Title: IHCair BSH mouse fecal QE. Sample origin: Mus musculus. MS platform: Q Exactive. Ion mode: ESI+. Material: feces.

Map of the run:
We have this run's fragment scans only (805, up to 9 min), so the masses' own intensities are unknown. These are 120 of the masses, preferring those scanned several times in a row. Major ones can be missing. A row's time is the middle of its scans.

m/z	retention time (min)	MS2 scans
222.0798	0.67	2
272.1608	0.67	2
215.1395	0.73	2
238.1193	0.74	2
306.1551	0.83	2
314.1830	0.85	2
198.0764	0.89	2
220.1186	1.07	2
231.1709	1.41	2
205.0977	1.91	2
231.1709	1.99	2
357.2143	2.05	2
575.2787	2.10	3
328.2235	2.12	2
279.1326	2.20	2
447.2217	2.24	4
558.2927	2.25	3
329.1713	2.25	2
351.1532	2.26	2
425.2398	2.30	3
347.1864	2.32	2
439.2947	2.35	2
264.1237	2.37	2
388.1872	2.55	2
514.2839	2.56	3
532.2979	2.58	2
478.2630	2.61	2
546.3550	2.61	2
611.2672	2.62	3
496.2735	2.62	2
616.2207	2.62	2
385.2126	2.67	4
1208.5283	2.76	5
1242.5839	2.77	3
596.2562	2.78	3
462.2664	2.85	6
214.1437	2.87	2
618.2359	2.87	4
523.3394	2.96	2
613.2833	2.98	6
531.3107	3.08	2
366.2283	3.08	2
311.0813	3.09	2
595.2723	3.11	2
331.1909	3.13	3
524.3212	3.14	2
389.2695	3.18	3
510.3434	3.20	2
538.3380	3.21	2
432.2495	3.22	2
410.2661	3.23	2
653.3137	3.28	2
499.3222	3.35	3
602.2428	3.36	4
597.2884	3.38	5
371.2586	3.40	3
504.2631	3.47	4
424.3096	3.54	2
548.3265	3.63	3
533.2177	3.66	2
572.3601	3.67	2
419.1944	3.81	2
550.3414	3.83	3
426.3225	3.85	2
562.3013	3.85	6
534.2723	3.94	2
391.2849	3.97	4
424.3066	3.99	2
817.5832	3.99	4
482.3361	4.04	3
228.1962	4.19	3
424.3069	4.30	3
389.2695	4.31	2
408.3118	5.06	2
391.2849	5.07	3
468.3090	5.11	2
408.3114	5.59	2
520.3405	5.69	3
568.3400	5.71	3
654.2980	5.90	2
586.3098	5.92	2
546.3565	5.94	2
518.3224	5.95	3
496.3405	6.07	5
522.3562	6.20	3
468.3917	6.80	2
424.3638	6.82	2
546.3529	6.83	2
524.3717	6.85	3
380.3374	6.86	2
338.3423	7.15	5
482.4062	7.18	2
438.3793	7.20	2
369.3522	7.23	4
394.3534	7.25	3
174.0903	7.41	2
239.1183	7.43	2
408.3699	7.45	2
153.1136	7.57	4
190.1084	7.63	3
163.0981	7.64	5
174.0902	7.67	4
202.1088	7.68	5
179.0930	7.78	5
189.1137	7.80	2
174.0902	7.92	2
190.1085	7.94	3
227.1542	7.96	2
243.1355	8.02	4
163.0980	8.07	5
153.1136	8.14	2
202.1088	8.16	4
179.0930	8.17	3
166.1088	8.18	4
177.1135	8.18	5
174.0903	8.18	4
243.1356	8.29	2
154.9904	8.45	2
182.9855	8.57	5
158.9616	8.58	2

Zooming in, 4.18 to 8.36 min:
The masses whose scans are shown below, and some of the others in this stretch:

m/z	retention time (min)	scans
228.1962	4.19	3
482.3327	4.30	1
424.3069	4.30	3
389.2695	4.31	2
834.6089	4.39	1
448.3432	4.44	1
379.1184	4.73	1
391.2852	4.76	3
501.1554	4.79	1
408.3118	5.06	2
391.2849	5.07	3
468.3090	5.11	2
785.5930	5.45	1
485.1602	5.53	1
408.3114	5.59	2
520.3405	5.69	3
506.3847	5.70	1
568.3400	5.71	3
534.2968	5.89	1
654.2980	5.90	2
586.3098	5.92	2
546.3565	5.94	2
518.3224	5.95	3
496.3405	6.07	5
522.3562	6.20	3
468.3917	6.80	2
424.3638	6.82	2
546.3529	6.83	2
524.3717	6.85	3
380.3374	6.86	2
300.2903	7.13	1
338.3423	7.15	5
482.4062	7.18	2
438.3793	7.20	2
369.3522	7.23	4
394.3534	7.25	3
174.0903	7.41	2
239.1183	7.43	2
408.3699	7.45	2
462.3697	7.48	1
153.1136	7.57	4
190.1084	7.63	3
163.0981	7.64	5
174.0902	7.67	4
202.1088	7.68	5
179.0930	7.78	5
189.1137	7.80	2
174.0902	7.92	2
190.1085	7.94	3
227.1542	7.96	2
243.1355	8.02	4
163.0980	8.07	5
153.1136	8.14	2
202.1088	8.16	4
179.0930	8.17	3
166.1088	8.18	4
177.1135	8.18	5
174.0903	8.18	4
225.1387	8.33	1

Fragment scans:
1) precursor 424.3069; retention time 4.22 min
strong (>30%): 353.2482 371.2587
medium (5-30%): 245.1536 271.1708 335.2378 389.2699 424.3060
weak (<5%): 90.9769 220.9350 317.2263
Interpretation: Tentatively 3-Dehydrocholic acid, CC(CCC(=O)O)C1CCC2C3C(O)CC4CC(=O)CCC4(C)C3CC(O)C12C (C24H38O5, [M+NH4]+). Class: Steroids and steroid derivatives.
Ranked candidates for C24H38O5 [M+NH4]+: 3-Dehydrocholic acid, CC(CCC(=O)O)C1CCC2C3C(O)CC4CC(=O)CCC4(C)C3CC(O)C12C (0.66); none of these (0.34)
Fragment ions: 424.3060 = precursor; 389.2699 = C24H37O4+; 371.2587 = C24H35O3+; 353.2482 = C24H33O2+; 335.2378 = C24H31O+

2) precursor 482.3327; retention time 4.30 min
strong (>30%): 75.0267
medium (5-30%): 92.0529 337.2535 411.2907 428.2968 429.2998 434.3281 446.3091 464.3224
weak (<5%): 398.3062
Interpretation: Tentatively CSCCNC(=O)CCC(C)C1CCC2C3C(O)C(O)C4CC(O)CCC4(C)C3CCC12C (C27H47NO4S, [M+H]+). Class: Steroids and steroid derivatives.
Ranked candidates for C27H47NO4S [M+H]+: CSCCNC(=O)CCC(C)C1CCC2C3C(O)C(O)C4CC(O)CCC4(C)C3CCC12C (0.57); CSCCNC(=O)CCC(C)C1CCC2C3C(O)CC4CC(O)CCC4(C)C3CC(O)C12C (0.17); none of these (0.26)
Fragment ions: 446.3091 = C27H44NO2S+; 434.3281 = C26H44NO4+; 398.3062 = C26H40NO2+; 337.2535 = C24H33O+; 92.0529 = C3H10NS+; 75.0267 = C3H7S+

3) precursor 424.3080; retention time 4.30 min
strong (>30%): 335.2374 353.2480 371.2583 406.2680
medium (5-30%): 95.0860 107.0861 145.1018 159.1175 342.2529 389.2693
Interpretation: [M+NH4]+ of C24H38O5; probably CC(CCC(=O)O)C1CCC2C3C(=O)C(O)C4CC(O)CCC4(C)C3CCC12C or a near isomer. Class: Steroids and steroid derivatives.
Ranked candidates for C24H38O5 [M+NH4]+: CC(CCC(=O)O)C1CCC2C3C(=O)C(O)C4CC(O)CCC4(C)C3CCC12C (0.14); none of these (0.86)
Fragment ions: 389.2693 = C24H37O4+; 371.2583 = C24H35O3+; 353.2480 = C24H33O2+; 335.2374 = C24H31O+; 159.1175 = C12H15+; 145.1018 = C11H13+; 107.0861 = C8H11+; 95.0860 = C7H11+

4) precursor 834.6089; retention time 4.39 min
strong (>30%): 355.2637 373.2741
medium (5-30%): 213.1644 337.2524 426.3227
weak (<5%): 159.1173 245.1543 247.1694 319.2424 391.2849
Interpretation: Ion formula C48H84NO10+; adduct and structure open.
Fragment ions: 426.3227 = C24H44NO5+; 391.2849 = C24H39O4+; 373.2741 = C24H37O3+; 355.2637 = C24H35O2+; 337.2524 = C24H33O+; 213.1644 = C16H21+

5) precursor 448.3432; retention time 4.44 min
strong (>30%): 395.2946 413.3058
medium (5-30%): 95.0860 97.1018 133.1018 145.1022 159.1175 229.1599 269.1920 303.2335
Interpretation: Ion formula C27H46NO4+; adduct and structure open. Class: Steroids and steroid derivatives.
Fragment ions: 413.3058 = C27H41O3+; 395.2946 = C27H39O2+; 229.1599 = C16H21O+; 159.1175 = C12H15+; 145.1022 = C11H13+; 133.1018 = C10H13+; 97.1018 = C7H13+; 95.0860 = C7H11+

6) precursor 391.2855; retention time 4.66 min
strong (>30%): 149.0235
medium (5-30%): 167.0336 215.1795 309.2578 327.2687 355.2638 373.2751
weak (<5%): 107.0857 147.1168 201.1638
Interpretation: [M+H]+ of C24H38O4; probably 12-Ketolithocholic acid, CC(CCC(=O)O)C1CCC2C3CCC4CC(O)CCC4(C)C3CC(=O)C12C or a near isomer. Class: Steroids and steroid derivatives.
Ranked candidates for C24H38O4 [M+H]+: 12-Ketolithocholic acid, CC(CCC(=O)O)C1CCC2C3CCC4CC(O)CCC4(C)C3CC(=O)C12C (0.40); 7beta-Hydroxy-12-oxo-5beta-cholan-24-oic Acid, CC(CCC(=O)O)C1CCC2C3C(O)CC4CCCCC4(C)C3CC(=O)C12C (0.06); CC(CC(O)C(=O)O)C1CCC2C3CCC4CCCCC4(C)C3CC(=O)C12C (0.05); CC12CCC3C(CCC4CC(OC=O)CCC43C)C1CCC2CCCC(=O)O (0.04); none of these (0.45)
Fragment ions: 373.2751 = C24H37O3+; 355.2638 = C24H35O2+; 327.2687 = C23H35O+; 309.2578 = C23H33+; 215.1795 = C16H23+; 167.0336 = C8H7O4+; 149.0235 = C8H5O3+; 147.1168 = C11H15+

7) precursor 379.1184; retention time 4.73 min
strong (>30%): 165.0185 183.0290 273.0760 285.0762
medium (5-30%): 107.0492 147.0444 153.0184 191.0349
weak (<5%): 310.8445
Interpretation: Ion formula C22H19O6+; adduct and structure open. Class: Diarylheptanoids.
Fragment ions: 285.0762 = C16H13O5+; 273.0760 = C15H13O5+; 191.0349 = C10H7O4+; 183.0290 = C8H7O5+; 165.0185 = C8H5O4+; 153.0184 = C7H5O4+; 147.0444 = C9H7O2+; 107.0492 = C7H7O+

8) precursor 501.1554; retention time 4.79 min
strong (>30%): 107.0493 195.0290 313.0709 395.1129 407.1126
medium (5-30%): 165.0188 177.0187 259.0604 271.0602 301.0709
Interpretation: Ion C29H25O8+, likely [M+H]+ of C29H24O8; structure open. Class: Diarylheptanoids.
Ranked candidates for C29H24O8 [M+H]+: gericudranin D, O=C1c2c(O)c(Cc3ccc(O)cc3)c(O)c(Cc3ccc(O)cc3)c2OC(c2ccc(O)cc2)C1O (0.14); none of these (0.86)
Fragment ions: 407.1126 = C23H19O7+; 395.1129 = C22H19O7+; 313.0709 = C17H13O6+; 301.0709 = C16H13O6+; 271.0602 = C15H11O5+; 259.0604 = C14H11O5+; 195.0290 = C9H7O5+; 177.0187 = C9H5O4+; 165.0188 = C8H5O4+; 107.0493 = C7H7O+

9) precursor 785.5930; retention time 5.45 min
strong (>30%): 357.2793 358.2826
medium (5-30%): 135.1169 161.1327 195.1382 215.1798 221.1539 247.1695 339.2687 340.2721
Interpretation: Ion formula C48H81O8+; adduct and structure open. Class: Steroids and steroid derivatives.
Fragment ions: 357.2793 = C24H37O2+; 339.2687 = C24H35O+; 247.1695 = C16H23O2+; 221.1539 = C14H21O2+; 215.1798 = C16H23+; 195.1382 = C12H19O2+; 161.1327 = C12H17+; 135.1169 = C10H15+

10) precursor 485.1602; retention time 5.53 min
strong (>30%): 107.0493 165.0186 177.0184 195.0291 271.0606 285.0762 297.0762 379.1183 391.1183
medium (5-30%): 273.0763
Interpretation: Ion C29H25O7+, likely [M+H]+ of C29H24O7; structure open. Class: Diarylheptanoids.
Fragment ions: 391.1183 = C23H19O6+; 379.1183 = C22H19O6+; 297.0762 = C17H13O5+; 285.0762 = C16H13O5+; 273.0763 = C15H13O5+; 271.0606 = C15H11O5+; 195.0291 = C9H7O5+; 177.0184 = C9H5O4+; 165.0186 = C8H5O4+; 107.0493 = C7H7O+

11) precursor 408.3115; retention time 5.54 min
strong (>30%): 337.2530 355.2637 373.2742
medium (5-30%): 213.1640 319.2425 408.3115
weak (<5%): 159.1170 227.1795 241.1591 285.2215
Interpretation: Ion C24H42NO4+, likely [M+NH4]+ of C24H38O4; structure open. Class: Steroids and steroid derivatives.
Ranked candidates for C24H38O4 [M+NH4]+: 12alpha-hydroxy-3-oxo-5beta-cholan-24-oate, CC(CCC(=O)O)C1CCC2C3CCC4CC(=O)CCC4(C)C3CC(O)C12C (0.28); 7alpha-hydroxy-3-oxo-5beta-cholan-24-oate, CC(CCC(=O)O)C1CCC2C3C(O)CC4CC(=O)CCC4(C)C3CCC12C (0.21); CC(CCC(=O)O)C1CCC2C3CC(=O)C4CC(O)CCC4(C)C3CCC12C (0.03); none of these (0.48)
Fragment ions: 408.3115 = precursor; 373.2742 = C24H37O3+; 355.2637 = C24H35O2+; 337.2530 = C24H33O+; 319.2425 = C24H31+; 213.1640 = C16H21+

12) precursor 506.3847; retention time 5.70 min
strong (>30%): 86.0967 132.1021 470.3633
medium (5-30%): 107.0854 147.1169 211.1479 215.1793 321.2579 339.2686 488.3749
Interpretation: Ion C30H52NO5+, likely [M+H]+ of C30H51NO5; structure open. Class: Steroids and steroid derivatives.
Ranked candidates for C30H51NO5 [M+H]+: leucinodeoxycholic acid, CC(C)CC(NC(=O)CCC(C)C1CCC2C3CCC4CC(O)CCC4(C)C3CC(O)C12C)C(=O)O (0.49); Ile-DCA, CCC(C)C(NC(=O)CCC(C)C1CCC2C3CCC4CC(O)CCC4(C)C3CC(O)C12C)C(=O)O (0.11); Leucine conjugated chenodeoxycholic acid, CC(C)CC(NC(=O)CCC(C)C1CCC2C3C(O)CC4CC(O)CCC4(C)C3CCC12C)C(=O)O (0.03); none of these (0.37)
Fragment ions: 488.3749 = C30H50NO4+; 470.3633 = C30H48NO3+; 215.1793 = C16H23+; 211.1479 = C16H19+; 147.1169 = C11H15+; 132.1021 = C6H14NO2+; 107.0854 = C8H11+; 86.0967 = C5H12N+

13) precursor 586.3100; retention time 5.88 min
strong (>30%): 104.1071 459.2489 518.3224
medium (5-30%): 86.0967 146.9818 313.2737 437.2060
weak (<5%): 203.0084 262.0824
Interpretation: Small ions: 104.1071 C5H14NO+, 86.0967 C5H12N+.

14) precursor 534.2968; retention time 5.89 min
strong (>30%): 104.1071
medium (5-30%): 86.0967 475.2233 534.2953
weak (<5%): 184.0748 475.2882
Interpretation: Probably LPC 16:0, C24H50NO7P, as [M+K]+.
Fragment ions: 534.2953 = precursor; 475.2233 = C21H41KO7P+; 104.1071 = C5H14NO+; 86.0967 = C5H12N+

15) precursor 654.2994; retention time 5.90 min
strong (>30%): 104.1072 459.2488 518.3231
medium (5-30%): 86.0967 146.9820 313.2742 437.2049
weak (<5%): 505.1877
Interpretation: Small ions: 104.1072 C5H14NO+, 86.0967 C5H12N+.

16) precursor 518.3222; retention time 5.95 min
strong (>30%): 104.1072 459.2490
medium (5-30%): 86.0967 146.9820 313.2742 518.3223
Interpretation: Elutes with scan 14, and the two masses fit one molecule, C24H50NO7P, as [M+K]+ there and [M+Na]+ here. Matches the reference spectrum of LPC 16:0: C24H50NO7P, ion [M+Na]+. The spectrum gives chain length, not branching or attachment site. (lysophosphatidylcholine).
Fragment ions: 518.3223 = precursor; 459.2490 = C21H41NaO7P+; 313.2742 = C19H37O3+; 146.9820 = C2H5NaO4P+; 104.1072 = C5H14NO+; 86.0967 = C5H12N+

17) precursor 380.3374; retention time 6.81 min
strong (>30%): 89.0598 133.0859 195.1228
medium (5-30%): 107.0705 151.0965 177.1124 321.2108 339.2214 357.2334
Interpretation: Tentatively 3,6,9,12-Tetraoxatetracosan-1-ol, CCCCCCCCCCCCOCCOCCOCCOCCO or a related isomer (C20H42O5, [M+NH4]+). Class: Organooxygen compounds.
Fragment ions: 195.1228 = C8H19O5+; 151.0965 = C6H15O4+; 107.0705 = C4H11O3+

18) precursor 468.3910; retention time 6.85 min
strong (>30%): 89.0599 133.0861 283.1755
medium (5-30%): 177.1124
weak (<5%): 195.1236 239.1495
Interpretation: Ion C24H54NO7+, likely [M+NH4]+ of C24H50O7; structure open. Class: Organooxygen compounds.
Ranked candidates for C24H50O7 [M+NH4]+: Hexaethylene glycol monododecyl ether, CCCCCCCCCCCCOCCOCCOCCOCCOCCOCCO (0.38); CCCCCCCCCCC(C)OCCOCCOCCOCCOCCOCCO (in silico) (0.05); none of these (0.57)
Fragment ions: 283.1755 = C12H27O7+; 239.1495 = C10H23O6+; 195.1236 = C8H19O5+

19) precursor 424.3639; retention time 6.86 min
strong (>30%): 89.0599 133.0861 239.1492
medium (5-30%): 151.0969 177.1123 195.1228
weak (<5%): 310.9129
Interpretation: [M+NH4]+ of C22H46O6; probably Laureth-5, CCCCCCCCCCCCOCCOCCOCCOCCOCCO or a near isomer. Class: Organooxygen compounds.
Ranked candidates for C22H46O6 [M+NH4]+: Laureth-5, CCCCCCCCCCCCOCCOCCOCCOCCOCCO (0.49); CCCCCCCCCCC(C)OCCOCCOCCOCCOCCO (0.17); CCCCCCCCCC(CC)OCCOCCOCCOCCOCCO (0.09); CCCCCCCC(CCCC)OCCOCCOCCOCCOCCO (0.04); none of these (0.21)
Fragment ions: 239.1492 = C10H23O6+; 195.1228 = C8H19O5+; 151.0969 = C6H15O4+

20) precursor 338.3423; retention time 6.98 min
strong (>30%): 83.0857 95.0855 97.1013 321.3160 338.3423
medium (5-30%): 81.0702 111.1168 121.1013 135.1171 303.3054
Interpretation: Ion C22H44NO+, likely [M+H]+ of C22H43NO; structure open. Class: Fatty Acyls.
Fragment ions: 338.3423 = precursor; 321.3160 = C22H41O+; 303.3054 = C22H39+; 135.1171 = C10H15+; 121.1013 = C9H13+; 111.1168 = C8H15+; 97.1013 = C7H13+; 95.0855 = C7H11+; 83.0857 = C6H11+; 81.0702 = C6H9+

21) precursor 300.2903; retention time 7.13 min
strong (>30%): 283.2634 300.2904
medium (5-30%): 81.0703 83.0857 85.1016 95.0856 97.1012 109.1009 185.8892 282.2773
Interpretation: Ion formula C18H38NO2+; adduct and structure open. Class: Organonitrogen compounds.
Fragment ions: 300.2904 = precursor; 283.2634 = C18H35O2+; 109.1009 = C8H13+; 97.1012 = C7H13+; 95.0856 = C7H11+; 85.1016 = C6H13+; 83.0857 = C6H11+; 81.0703 = C6H9+

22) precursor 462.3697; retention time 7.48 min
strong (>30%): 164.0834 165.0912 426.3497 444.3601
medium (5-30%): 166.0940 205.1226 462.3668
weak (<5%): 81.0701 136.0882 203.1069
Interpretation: Ion C27H48N3O3+; neutral C27H47N3O3, RDBE 6; structure open.
Fragment ions: 462.3668 = precursor; 444.3601 = C27H46N3O2+; 426.3497 = C27H44N3O+; 205.1226 = C13H17O2+; 165.0912 = C10H13O2+; 164.0834 = C10H12O2+•

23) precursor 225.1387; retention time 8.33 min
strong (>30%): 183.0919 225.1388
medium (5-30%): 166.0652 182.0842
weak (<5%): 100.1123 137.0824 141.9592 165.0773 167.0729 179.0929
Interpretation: Ion C15H17N2+, likely [M+H]+ of C15H16N2; structure open.
Fragment ions: 225.1388 = precursor; 183.0919 = C12H11N2+; 182.0842 = C12H10N2+•; 166.0652 = C12H8N+

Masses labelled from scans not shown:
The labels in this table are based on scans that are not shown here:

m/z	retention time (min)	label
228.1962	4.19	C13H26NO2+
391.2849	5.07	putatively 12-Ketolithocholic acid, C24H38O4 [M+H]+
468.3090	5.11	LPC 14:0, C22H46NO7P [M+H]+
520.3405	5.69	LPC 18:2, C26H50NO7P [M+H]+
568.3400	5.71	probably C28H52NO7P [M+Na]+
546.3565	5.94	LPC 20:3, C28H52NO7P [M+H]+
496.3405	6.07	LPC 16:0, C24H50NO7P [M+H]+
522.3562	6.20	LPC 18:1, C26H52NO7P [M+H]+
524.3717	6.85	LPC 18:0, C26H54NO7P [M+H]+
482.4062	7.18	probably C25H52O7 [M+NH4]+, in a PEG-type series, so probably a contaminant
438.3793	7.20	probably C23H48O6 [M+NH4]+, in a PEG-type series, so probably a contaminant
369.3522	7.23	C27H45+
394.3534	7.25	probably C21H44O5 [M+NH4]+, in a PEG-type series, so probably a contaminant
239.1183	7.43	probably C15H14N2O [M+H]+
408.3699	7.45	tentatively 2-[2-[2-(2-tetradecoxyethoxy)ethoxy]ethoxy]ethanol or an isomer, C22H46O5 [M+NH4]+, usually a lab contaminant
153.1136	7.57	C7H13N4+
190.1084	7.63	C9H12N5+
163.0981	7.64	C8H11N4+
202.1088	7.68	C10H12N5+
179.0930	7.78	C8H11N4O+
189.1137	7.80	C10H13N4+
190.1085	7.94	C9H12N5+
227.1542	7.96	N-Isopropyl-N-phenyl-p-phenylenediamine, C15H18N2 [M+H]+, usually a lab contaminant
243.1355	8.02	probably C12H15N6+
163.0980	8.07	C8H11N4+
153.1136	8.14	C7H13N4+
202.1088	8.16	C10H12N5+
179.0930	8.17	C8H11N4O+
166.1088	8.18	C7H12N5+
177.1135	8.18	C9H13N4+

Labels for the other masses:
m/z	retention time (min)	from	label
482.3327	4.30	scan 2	tentatively CSCCNC(=O)CCC(C)C1CCC2C3C(O)C(O)C4CC(O)CCC4(C)C3CCC12C, C27H47NO4S [M+H]+
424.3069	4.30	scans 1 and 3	likely CC(CCC(=O)O)C1CCC2C3C(=O)C(O)C4CC(O)CCC4(C)C3CCC12C or an isomer, C24H38O5 [M+NH4]+
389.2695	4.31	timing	probably [M+H-H2O]+ of the molecule that gives 424.3069 (C24H38O5)
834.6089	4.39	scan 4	C48H84NO10+
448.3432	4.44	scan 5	C27H46NO4+
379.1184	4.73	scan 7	C22H19O6+
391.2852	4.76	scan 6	likely 12-Ketolithocholic acid or an isomer, C24H38O4 [M+H]+
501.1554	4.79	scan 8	probably C29H24O8 [M+H]+
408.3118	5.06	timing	probably [M+NH4]+ of the molecule that gives 391.2849 (putatively 12-Ketolithocholic acid)
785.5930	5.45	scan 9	C48H81O8+
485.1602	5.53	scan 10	probably C29H24O7 [M+H]+
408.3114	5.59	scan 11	probably C24H38O4 [M+NH4]+
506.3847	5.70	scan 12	probably C30H51NO5 [M+H]+
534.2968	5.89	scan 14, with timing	probably [M+K]+ of the molecule that gives 518.3224 (putatively LPC 16:0)
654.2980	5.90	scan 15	unknown
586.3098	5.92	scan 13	unknown
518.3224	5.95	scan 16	putatively LPC 16:0, C24H50NO7P [M+Na]+
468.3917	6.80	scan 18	probably C24H50O7 [M+NH4]+
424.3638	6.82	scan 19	likely Laureth-5 or an isomer, C22H46O6 [M+NH4]+, usually a lab contaminant
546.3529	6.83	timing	probably [M+Na]+ of the molecule that gives 524.3717 (LPC 18:0)
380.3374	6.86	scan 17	tentatively 3,6,9,12-Tetraoxatetracosan-1-ol or an isomer, C20H42O5 [M+NH4]+, usually a lab contaminant
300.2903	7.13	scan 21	C18H38NO2+
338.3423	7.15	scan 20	probably C22H43NO [M+H]+
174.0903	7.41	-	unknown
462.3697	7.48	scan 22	C27H48N3O3+
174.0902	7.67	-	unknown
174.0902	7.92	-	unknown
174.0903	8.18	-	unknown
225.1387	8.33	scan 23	probably C15H16N2 [M+H]+

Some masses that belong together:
- At 4.30 min, 2 masses probably come from one molecule, likely CC(CCC(=O)O)C1CCC2C3C(=O)C(O)C4CC(O)CCC4(C)C3CCC12C or an isomer (C24H38O5): 424.3069 [M+NH4]+ and 389.2695 [M+H-H2O]+.
- At 5.07 min, 2 masses probably come from one molecule, putatively 12-Ketolithocholic acid (C24H38O4): 391.2849 [M+H]+ and 408.3118 [M+NH4]+.
- At 5.95 min, 2 masses probably come from one molecule, putatively LPC 16:0 (C24H50NO7P): 518.3224 [M+Na]+ and 534.2968 [M+K]+.
- At 6.85 min, 2 masses probably come from one molecule, LPC 18:0 (C26H54NO7P): 524.3717 [M+H]+ and 546.3529 [M+Na]+.